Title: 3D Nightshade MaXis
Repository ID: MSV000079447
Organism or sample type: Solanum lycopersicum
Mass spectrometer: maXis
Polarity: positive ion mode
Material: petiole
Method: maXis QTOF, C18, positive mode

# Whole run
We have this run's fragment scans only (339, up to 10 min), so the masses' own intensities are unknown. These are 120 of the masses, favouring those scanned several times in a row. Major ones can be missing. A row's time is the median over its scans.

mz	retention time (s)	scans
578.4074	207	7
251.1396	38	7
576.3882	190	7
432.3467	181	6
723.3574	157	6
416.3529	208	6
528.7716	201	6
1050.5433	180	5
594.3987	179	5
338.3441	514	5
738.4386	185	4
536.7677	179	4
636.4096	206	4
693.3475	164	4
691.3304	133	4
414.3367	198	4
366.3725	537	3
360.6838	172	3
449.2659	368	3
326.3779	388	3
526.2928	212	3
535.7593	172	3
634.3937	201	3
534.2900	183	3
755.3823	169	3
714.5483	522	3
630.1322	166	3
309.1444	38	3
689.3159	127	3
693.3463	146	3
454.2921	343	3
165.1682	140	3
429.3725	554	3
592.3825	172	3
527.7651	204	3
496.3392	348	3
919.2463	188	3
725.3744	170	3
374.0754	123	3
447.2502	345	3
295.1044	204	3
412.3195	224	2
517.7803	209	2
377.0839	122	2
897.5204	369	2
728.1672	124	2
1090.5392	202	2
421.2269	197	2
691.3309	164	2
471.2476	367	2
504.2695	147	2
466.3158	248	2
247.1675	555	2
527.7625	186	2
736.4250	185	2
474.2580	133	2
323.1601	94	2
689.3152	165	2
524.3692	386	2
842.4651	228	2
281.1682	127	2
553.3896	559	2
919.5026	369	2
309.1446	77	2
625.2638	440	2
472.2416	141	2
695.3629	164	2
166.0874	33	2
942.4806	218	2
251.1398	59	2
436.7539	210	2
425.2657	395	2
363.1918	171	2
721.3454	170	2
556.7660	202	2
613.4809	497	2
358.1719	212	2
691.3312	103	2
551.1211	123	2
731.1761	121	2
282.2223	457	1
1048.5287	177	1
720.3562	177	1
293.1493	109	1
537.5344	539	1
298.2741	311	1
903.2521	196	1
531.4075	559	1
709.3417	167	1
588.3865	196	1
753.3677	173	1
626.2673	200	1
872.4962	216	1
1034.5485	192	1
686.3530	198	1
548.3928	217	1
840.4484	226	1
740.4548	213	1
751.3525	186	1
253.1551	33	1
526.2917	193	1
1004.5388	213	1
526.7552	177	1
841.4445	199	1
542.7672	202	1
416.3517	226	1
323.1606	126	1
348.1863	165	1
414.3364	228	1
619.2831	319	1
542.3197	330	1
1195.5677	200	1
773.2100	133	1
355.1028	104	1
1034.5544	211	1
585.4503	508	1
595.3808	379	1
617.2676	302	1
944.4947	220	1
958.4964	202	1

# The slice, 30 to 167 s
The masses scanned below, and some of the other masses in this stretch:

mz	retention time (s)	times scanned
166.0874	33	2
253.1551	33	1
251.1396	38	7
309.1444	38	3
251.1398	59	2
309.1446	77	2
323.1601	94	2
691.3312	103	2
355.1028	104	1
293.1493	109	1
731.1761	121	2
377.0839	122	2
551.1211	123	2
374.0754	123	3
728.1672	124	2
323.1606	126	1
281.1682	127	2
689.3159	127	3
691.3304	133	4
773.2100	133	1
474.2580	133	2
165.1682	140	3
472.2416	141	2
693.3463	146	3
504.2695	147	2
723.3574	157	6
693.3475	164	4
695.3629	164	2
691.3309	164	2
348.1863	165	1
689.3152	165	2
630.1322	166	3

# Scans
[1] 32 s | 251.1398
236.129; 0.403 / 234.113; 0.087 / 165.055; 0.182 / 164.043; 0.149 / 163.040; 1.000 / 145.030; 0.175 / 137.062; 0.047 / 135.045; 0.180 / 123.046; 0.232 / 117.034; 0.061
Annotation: Likely Caffeoyl putrescin, NCCCCNC(=O)C=Cc1ccc(O)c(O)c1 (C13H18N2O3, [M+H]+). Confidence 0.83. Likely class: Cinnamic acids and derivatives.
Possible structures for C13H18N2O3 [M+H]+ (probability): Caffeoyl putrescin, NCCCCNC(=O)C=Cc1ccc(O)c(O)c1 0.83 | other 0.17
Peak assignments: m/z 117.034 C8H5O+ (loss of C5H14N2O2) | m/z 135.045 C8H7O2+ (*C=Cc1ccc(O)c(O)c1) | m/z 163.040 C9H7O3+ caffeoyl acylium | m/z 165.055 C9H9O3+ (*C(=O)C=Cc1ccc(O)c(O)c1) | m/z 234.113 C13H16NO3+ (loss of NH3)

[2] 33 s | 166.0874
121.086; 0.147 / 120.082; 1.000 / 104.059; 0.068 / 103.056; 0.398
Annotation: Best ion formula, uncertain: C9H12NO2+. A better scan would help confirm this.

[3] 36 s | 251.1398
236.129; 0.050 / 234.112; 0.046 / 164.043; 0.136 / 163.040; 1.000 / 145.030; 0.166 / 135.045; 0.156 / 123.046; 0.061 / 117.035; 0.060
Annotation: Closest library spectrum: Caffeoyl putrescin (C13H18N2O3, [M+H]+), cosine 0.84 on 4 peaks; too weak to name it. Tentative formulas, best first: C13H19N2O3+ 0.69. Top candidate: [M+H]+ of C13H18N2O3. Under C13H19N2O3+: peaks explained: 234.112 C13H16NO3+, 163.040 C9H7O3+.

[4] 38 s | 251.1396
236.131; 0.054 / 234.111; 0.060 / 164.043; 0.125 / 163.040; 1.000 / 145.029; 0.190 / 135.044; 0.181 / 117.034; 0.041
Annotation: Likely Caffeoyl putrescin, NCCCCNC(=O)C=Cc1ccc(O)c(O)c1 (C13H18N2O3, [M+H]+). Confidence 0.87. Likely class: Cinnamic acids and derivatives.
Possible structures for C13H18N2O3 [M+H]+ (probability): Caffeoyl putrescin, NCCCCNC(=O)C=Cc1ccc(O)c(O)c1 0.87 | other 0.13
Peak assignments: m/z 117.034 C8H5O+ (loss of C5H14N2O2) | m/z 135.044 C8H7O2+ (*C=Cc1ccc(O)c(O)c1) | m/z 163.040 C9H7O3+ caffeoyl acylium | m/z 234.111 C13H16NO3+ (loss of NH3)

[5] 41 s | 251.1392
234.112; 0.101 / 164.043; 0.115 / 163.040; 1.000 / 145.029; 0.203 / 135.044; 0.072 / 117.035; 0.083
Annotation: Likely Caffeoyl putrescin, NCCCCNC(=O)C=Cc1ccc(O)c(O)c1 (C13H18N2O3, [M+H]+). Confidence 0.87. Likely class: Cinnamic acids and derivatives.
Possible structures for C13H18N2O3 [M+H]+ (probability): Caffeoyl putrescin, NCCCCNC(=O)C=Cc1ccc(O)c(O)c1 0.87 | other 0.13
Peak assignments: m/z 135.044 C8H7O2+ (*C=Cc1ccc(O)c(O)c1) | m/z 163.040 C9H7O3+ caffeoyl acylium | m/z 234.112 C13H16NO3+ (loss of NH3)

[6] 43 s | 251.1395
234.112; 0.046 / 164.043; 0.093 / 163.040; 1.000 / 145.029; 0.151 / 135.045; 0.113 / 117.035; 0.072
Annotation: Likely Caffeoyl putrescin, NCCCCNC(=O)C=Cc1ccc(O)c(O)c1 (C13H18N2O3, [M+H]+). Confidence 0.87. Likely class: Cinnamic acids and derivatives.
Possible structures for C13H18N2O3 [M+H]+ (probability): Caffeoyl putrescin, NCCCCNC(=O)C=Cc1ccc(O)c(O)c1 0.87 | other 0.13
Peak assignments: m/z 117.035 C8H5O+ (loss of C5H14N2O2) | m/z 135.045 C8H7O2+ (*C=Cc1ccc(O)c(O)c1) | m/z 163.040 C9H7O3+ caffeoyl acylium | m/z 234.112 C13H16NO3+ (loss of NH3)

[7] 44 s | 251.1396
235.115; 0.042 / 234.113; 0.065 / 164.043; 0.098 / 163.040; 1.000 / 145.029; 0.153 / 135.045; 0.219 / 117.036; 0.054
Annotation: Likely Caffeoyl putrescin, NCCCCNC(=O)C=Cc1ccc(O)c(O)c1 (C13H18N2O3, [M+H]+). Confidence 0.88.
Possible structures for C13H18N2O3 [M+H]+ (probability): Caffeoyl putrescin, NCCCCNC(=O)C=Cc1ccc(O)c(O)c1 0.88 | other 0.12
Peak assignments: m/z 135.045 C8H7O2+ (*C=Cc1ccc(O)c(O)c1) | m/z 163.040 C9H7O3+ caffeoyl acylium | m/z 234.113 C13H16NO3+ (loss of NH3)

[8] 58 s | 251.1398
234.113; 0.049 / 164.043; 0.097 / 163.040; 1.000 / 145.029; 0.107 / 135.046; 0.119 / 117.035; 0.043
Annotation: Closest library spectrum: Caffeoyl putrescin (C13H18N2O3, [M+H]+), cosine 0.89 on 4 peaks; too weak to name it. Tentative formulas, best first: C13H19N2O3+ 0.20.

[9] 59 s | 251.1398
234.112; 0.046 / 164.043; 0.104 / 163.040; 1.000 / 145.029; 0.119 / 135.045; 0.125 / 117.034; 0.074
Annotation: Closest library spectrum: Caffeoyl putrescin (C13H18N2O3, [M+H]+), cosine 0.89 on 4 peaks; too weak to name it. Tentative formulas, best first: C13H19N2O3+ 0.42.

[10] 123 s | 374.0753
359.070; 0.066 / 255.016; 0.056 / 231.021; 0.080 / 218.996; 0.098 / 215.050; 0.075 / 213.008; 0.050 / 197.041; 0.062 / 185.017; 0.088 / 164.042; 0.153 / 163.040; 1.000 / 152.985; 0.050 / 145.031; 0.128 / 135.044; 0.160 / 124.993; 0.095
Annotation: Unassigned.

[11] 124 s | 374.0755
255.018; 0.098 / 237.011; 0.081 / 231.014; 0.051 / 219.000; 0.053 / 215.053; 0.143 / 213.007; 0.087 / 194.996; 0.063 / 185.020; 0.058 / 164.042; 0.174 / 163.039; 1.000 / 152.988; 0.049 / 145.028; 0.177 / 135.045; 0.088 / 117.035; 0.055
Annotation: Unknown.

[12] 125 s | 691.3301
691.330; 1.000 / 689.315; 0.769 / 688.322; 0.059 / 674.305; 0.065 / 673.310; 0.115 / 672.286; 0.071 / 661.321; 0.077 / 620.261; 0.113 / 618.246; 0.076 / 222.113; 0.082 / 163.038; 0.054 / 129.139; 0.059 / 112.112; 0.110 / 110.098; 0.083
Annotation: Tentative formulas, best first: C41H47N4O4S+ 0.30; C35H48N4NaO9+ 0.22; C35H52N2O10P+ 0.14. Fragments with one fitting formula: 129.139 C7H17N2+, 112.112 C7H14N+.

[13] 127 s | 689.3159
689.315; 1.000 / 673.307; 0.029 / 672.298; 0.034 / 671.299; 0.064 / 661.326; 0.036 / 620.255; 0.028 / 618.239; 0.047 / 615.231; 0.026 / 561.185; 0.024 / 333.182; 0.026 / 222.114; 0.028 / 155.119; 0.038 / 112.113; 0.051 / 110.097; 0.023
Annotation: Fragments with one fitting formula: 155.119 C8H15N2O+, 112.113 C7H14N+, 110.097 C7H12N+.

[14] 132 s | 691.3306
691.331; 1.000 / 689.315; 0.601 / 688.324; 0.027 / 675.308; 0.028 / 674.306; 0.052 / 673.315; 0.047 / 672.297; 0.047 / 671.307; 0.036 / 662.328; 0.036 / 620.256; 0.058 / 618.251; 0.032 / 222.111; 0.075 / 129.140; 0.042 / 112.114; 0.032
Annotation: Tentative formulas, best first: C41H47N4O4S+ 0.14; C35H48N4NaO9+ 0.09.

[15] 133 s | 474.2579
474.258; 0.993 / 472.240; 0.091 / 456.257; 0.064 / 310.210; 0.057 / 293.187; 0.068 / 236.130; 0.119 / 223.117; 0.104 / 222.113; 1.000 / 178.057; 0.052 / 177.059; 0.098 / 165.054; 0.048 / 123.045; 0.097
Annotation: Likely Di-dihydrocaffeoyl spermidine, O=C(CCc1ccc(O)c(O)c1)NCCCCNCCCNC(=O)CCc1ccc(O)c(O)c1 (C25H35N3O6, [M+H]+). Confidence 0.78. Likely class: Phenols.
Possible structures for C25H35N3O6 [M+H]+ (probability): Di-dihydrocaffeoyl spermidine, O=C(CCc1ccc(O)c(O)c1)NCCCCNCCCNC(=O)CCc1ccc(O)c(O)c1 0.78 | NCCCCN(CCCNC(=O)CCc1ccc(O)c(O)c1)C(=O)CCc1ccc(O)c(O)c1 0.06 | NCCCNCCCCN(C(=O)CCc1ccc(O)c(O)c1)C(=O)CCc1ccc(O)c(O)c1 0.03 | NCCCN(CCCCNC(=O)CCc1ccc(O)c(O)c1)C(=O)CCc1ccc(O)c(O)c1 0.03 | other 0.10
Peak assignments: m/z 123.045 C7H7O2+ (*Cc1ccc(O)c(O)c1) | m/z 165.054 C9H9O3+ (*C(=O)CCc1ccc(O)c(O)c1) | m/z 222.113 C12H16NO3+ (*CCCNC(=O)CCc1ccc(O)c(O)c1) | m/z 236.130 C13H18NO3+ (*CCCCNC(=O)CCc1ccc(O)c(O)c1) | m/z 293.187 C16H25N2O3+ (loss of C9H11NO3) | m/z 474.258 C25H36N3O6+ (precursor)

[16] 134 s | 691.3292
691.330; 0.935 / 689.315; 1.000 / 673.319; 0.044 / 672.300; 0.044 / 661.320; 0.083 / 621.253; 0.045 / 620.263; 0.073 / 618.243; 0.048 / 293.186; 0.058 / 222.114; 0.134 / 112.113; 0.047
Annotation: No confident match or formula.

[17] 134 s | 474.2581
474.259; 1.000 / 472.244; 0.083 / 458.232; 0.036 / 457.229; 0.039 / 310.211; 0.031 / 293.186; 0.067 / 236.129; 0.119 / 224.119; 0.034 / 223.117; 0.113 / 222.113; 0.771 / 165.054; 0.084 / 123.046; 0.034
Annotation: Likely Di-dihydrocaffeoyl spermidine, O=C(CCc1ccc(O)c(O)c1)NCCCCNCCCNC(=O)CCc1ccc(O)c(O)c1 (C25H35N3O6, [M+H]+). Confidence 0.78. Likely class: Phenols.
Possible structures for C25H35N3O6 [M+H]+ (probability): Di-dihydrocaffeoyl spermidine, O=C(CCc1ccc(O)c(O)c1)NCCCCNCCCNC(=O)CCc1ccc(O)c(O)c1 0.78 | NCCCCN(CCCNC(=O)CCc1ccc(O)c(O)c1)C(=O)CCc1ccc(O)c(O)c1 0.06 | NCCCNCCCCN(C(=O)CCc1ccc(O)c(O)c1)C(=O)CCc1ccc(O)c(O)c1 0.03 | NCCCN(CCCCNC(=O)CCc1ccc(O)c(O)c1)C(=O)CCc1ccc(O)c(O)c1 0.03 | other 0.10
Peak assignments: m/z 165.054 C9H9O3+ (*C(=O)CCc1ccc(O)c(O)c1) | m/z 222.113 C12H16NO3+ (*CCCNC(=O)CCc1ccc(O)c(O)c1) | m/z 236.129 C13H18NO3+ (*CCCCNC(=O)CCc1ccc(O)c(O)c1) | m/z 293.186 C16H25N2O3+ (loss of C9H11NO3) | m/z 310.211 C16H28N3O3+ (loss of C9H8O3) | m/z 457.229 C25H33N2O6+ (loss of NH3) | m/z 474.259 C25H36N3O6+ (precursor)

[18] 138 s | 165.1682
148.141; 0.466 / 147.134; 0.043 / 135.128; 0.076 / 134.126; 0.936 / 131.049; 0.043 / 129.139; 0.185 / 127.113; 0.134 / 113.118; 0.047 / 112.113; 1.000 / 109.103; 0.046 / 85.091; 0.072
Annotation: Losses from the precursor: NH3 to 148.141, CH5N to 134.126.

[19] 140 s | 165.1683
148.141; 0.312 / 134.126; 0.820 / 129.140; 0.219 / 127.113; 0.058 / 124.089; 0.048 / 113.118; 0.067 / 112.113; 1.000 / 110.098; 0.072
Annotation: Losses from the precursor: NH3 to 148.141, CH5N to 134.126.

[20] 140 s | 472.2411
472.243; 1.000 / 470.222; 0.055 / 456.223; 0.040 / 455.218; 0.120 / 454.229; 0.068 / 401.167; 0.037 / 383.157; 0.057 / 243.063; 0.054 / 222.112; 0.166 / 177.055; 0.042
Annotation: Likely formula C25H33N3O6 ([M+H]+, ion C25H34N3O6+). Confidence 0.89.
Peak assignments: m/z 177.055 C10H9O3+ | m/z 222.112 C12H16NO3+ | m/z 383.157 C21H23N2O5+ (loss of C4H11NO) | m/z 401.167 C21H25N2O6+ (loss of C4H9N) | m/z 455.218 C25H31N2O6+ (loss of NH3) | m/z 472.243 C25H34N3O6+ (precursor)

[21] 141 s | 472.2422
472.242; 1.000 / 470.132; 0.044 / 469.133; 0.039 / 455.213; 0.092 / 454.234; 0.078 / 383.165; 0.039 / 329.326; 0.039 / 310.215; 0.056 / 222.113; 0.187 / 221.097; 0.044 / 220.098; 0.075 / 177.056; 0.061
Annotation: Best ion formula, uncertain: C25H34N3O6+. Confidence 0.68.
Possible structures (probability): O=C(C=Cc1ccc(O)c(O)c1)NCCCNCCCCNC(=O)CCc1ccc(O)c(O)c1 as [M+H]+ 0.22 | COc1cc(C=CC(=O)CC(=O)C=Cc2ccc(OCCN)c(OC)c2)ccc1OCCN as [M+NH4]+ 0.05 | O=C(C=Cc1ccc(O)c(O)c1)NCCCCNCCCNC(=O)CCc1ccc(O)c(O)c1 as [M+H]+ 0.03 | other 0.70
Peak assignments: m/z 177.056 C10H9O3+ | m/z 220.098 C12H14NO3+ | m/z 221.097 C16H13O+ | m/z 222.113 C12H16NO3+ | m/z 310.215 C21H28NO+ (loss of C4H6N2O5) | m/z 454.234 C25H32N3O5+ (loss of H2O) | m/z 472.242 C25H34N3O6+ (precursor)

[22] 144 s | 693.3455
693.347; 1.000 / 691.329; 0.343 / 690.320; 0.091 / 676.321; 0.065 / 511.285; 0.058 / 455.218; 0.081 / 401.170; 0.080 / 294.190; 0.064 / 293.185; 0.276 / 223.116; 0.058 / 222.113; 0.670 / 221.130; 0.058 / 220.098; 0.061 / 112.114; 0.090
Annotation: Likely O=C(C=Cc1ccc(O)c(O)c1)NCCCN(CCCCNCCCNC(=O)CCc1ccc(O)c(O)c1)C(=O)CCc1ccc(O)c(O)c1 (C37H48N4O9, [M+H]+). Confidence 0.73.
Possible structures for C37H48N4O9 [M+H]+ (probability): O=C(C=Cc1ccc(O)c(O)c1)NCCCN(CCCCNCCCNC(=O)CCc1ccc(O)c(O)c1)C(=O)CCc1ccc(O)c(O)c1 0.73 | other 0.27
Peak assignments: m/z 220.098 C12H14NO3+ | m/z 221.130 C12H17N2O2+ | m/z 222.113 C12H16NO3+ | m/z 293.185 C16H25N2O3+ (*CCCCNCCCNC(=O)CCc1ccc(O)c(O)c1) | m/z 401.170 C21H25N2O6+ | m/z 676.321 C37H46N3O9+ (loss of NH3) | m/z 693.347 C37H49N4O9+ (precursor)

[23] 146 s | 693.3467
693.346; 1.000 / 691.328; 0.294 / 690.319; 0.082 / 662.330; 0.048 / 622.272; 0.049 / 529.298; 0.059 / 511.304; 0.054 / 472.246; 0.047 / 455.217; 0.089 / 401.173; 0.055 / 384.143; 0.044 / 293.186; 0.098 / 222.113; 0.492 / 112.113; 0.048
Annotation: Likely O=C(C=Cc1ccc(O)c(O)c1)NCCCN(CCCCNCCCNC(=O)CCc1ccc(O)c(O)c1)C(=O)CCc1ccc(O)c(O)c1 (C37H48N4O9, [M+H]+). Confidence 0.71. Likely class: Phenols.
Possible structures for C37H48N4O9 [M+H]+ (probability): O=C(C=Cc1ccc(O)c(O)c1)NCCCN(CCCCNCCCNC(=O)CCc1ccc(O)c(O)c1)C(=O)CCc1ccc(O)c(O)c1 0.71 | other 0.29
Peak assignments: m/z 112.113 C7H14N+ | m/z 222.113 C12H16NO3+ | m/z 293.186 C16H25N2O3+ (*CCCCNCCCNC(=O)CCc1ccc(O)c(O)c1) | m/z 622.272 C33H40N3O9+ (loss of C4H9N) | m/z 693.346 C37H49N4O9+ (precursor)

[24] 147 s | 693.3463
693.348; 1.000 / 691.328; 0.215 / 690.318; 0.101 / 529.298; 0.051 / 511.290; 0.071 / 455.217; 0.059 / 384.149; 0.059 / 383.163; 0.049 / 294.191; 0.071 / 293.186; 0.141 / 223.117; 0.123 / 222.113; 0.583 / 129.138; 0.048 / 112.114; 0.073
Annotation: Likely O=C(C=Cc1ccc(O)c(O)c1)NCCCN(CCCCNCCCNC(=O)CCc1ccc(O)c(O)c1)C(=O)CCc1ccc(O)c(O)c1 (C37H48N4O9, [M+H]+). Confidence 0.72. Likely class: Phenols.
Possible structures for C37H48N4O9 [M+H]+ (probability): O=C(C=Cc1ccc(O)c(O)c1)NCCCN(CCCCNCCCNC(=O)CCc1ccc(O)c(O)c1)C(=O)CCc1ccc(O)c(O)c1 0.72 | other 0.28
Peak assignments: m/z 129.138 C7H17N2+ | m/z 222.113 C12H16NO3+ | m/z 293.186 C16H25N2O3+ (*CCCCNCCCNC(=O)CCc1ccc(O)c(O)c1) | m/z 294.191 C13H28NO6+ | m/z 693.348 C37H49N4O9+ (precursor)

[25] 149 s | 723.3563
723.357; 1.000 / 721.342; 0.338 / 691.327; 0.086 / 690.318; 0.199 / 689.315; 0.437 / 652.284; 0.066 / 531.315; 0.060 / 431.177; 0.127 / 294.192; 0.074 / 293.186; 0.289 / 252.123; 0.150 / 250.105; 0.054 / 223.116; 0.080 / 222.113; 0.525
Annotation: Best ion formula, uncertain: C38H51N4O10+. Confidence 0.52.
Peak assignments: m/z 222.113 C12H16NO3+ | m/z 252.123 C13H18NO4+ | m/z 293.186 C16H25N2O3+ | m/z 431.177 C17H27N4O9+ | m/z 652.284 C34H42N3O10+ (loss of C4H9N) | m/z 689.315 C37H45N4O9+ | m/z 723.357 C38H51N4O10+ (precursor)

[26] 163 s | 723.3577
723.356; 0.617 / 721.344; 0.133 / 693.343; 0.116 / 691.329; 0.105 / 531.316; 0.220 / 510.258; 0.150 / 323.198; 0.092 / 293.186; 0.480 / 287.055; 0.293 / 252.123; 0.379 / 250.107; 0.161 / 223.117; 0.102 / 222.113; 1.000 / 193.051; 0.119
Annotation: Tentative formulas, best first: C38H51N4O10+ 0.08. Losses from the precursor: CH4O to 691.329.

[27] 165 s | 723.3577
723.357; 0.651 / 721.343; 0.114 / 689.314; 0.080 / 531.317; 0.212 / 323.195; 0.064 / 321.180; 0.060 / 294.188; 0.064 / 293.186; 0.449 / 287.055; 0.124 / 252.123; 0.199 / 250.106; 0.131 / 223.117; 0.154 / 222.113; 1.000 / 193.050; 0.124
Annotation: Tentative formulas, best first: C38H51N4O10+ 0.10.

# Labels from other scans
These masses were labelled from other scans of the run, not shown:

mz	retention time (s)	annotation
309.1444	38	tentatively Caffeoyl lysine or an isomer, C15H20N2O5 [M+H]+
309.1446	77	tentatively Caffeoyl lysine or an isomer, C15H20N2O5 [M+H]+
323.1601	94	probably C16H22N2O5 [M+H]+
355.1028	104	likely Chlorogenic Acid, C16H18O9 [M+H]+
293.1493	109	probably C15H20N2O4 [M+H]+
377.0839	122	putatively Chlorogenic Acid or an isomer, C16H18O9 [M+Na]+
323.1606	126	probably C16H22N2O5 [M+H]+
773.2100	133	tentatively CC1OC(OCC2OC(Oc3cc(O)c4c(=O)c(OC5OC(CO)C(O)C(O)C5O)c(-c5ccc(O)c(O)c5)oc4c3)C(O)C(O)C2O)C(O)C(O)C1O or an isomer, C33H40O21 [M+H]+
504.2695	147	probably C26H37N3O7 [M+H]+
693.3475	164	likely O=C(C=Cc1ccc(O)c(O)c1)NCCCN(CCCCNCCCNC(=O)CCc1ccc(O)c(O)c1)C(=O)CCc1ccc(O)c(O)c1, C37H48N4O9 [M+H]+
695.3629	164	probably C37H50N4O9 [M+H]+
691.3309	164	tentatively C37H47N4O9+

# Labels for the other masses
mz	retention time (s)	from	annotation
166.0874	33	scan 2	tentatively C9H12NO2+
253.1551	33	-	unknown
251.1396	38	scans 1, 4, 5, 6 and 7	likely Caffeoyl putrescin, C13H18N2O3 [M+H]+
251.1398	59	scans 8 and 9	unknown
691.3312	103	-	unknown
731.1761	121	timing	probably [2M+Na]+ of the molecule that gives 377.0839 (putatively Chlorogenic Acid or an isomer)
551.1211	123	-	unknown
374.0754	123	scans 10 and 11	unknown
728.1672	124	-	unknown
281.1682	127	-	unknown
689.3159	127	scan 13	unknown
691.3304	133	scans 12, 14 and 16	unknown
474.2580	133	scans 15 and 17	likely Di-dihydrocaffeoyl spermidine, C25H35N3O6 [M+H]+
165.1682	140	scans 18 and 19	unknown
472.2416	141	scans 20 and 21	probably C25H33N3O6 [M+H]+
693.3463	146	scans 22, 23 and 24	likely O=C(C=Cc1ccc(O)c(O)c1)NCCCN(CCCCNCCCNC(=O)CCc1ccc(O)c(O)c1)C(=O)CCc1ccc(O)c(O)c1, C37H48N4O9 [M+H]+
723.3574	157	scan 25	tentatively C38H51N4O10+
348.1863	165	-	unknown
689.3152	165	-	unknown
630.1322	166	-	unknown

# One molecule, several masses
- At 122 s, 2 masses probably come from one molecule, putatively Chlorogenic Acid or an isomer (C16H18O9): 377.0839 [M+Na]+ and 731.1761 [2M+Na]+.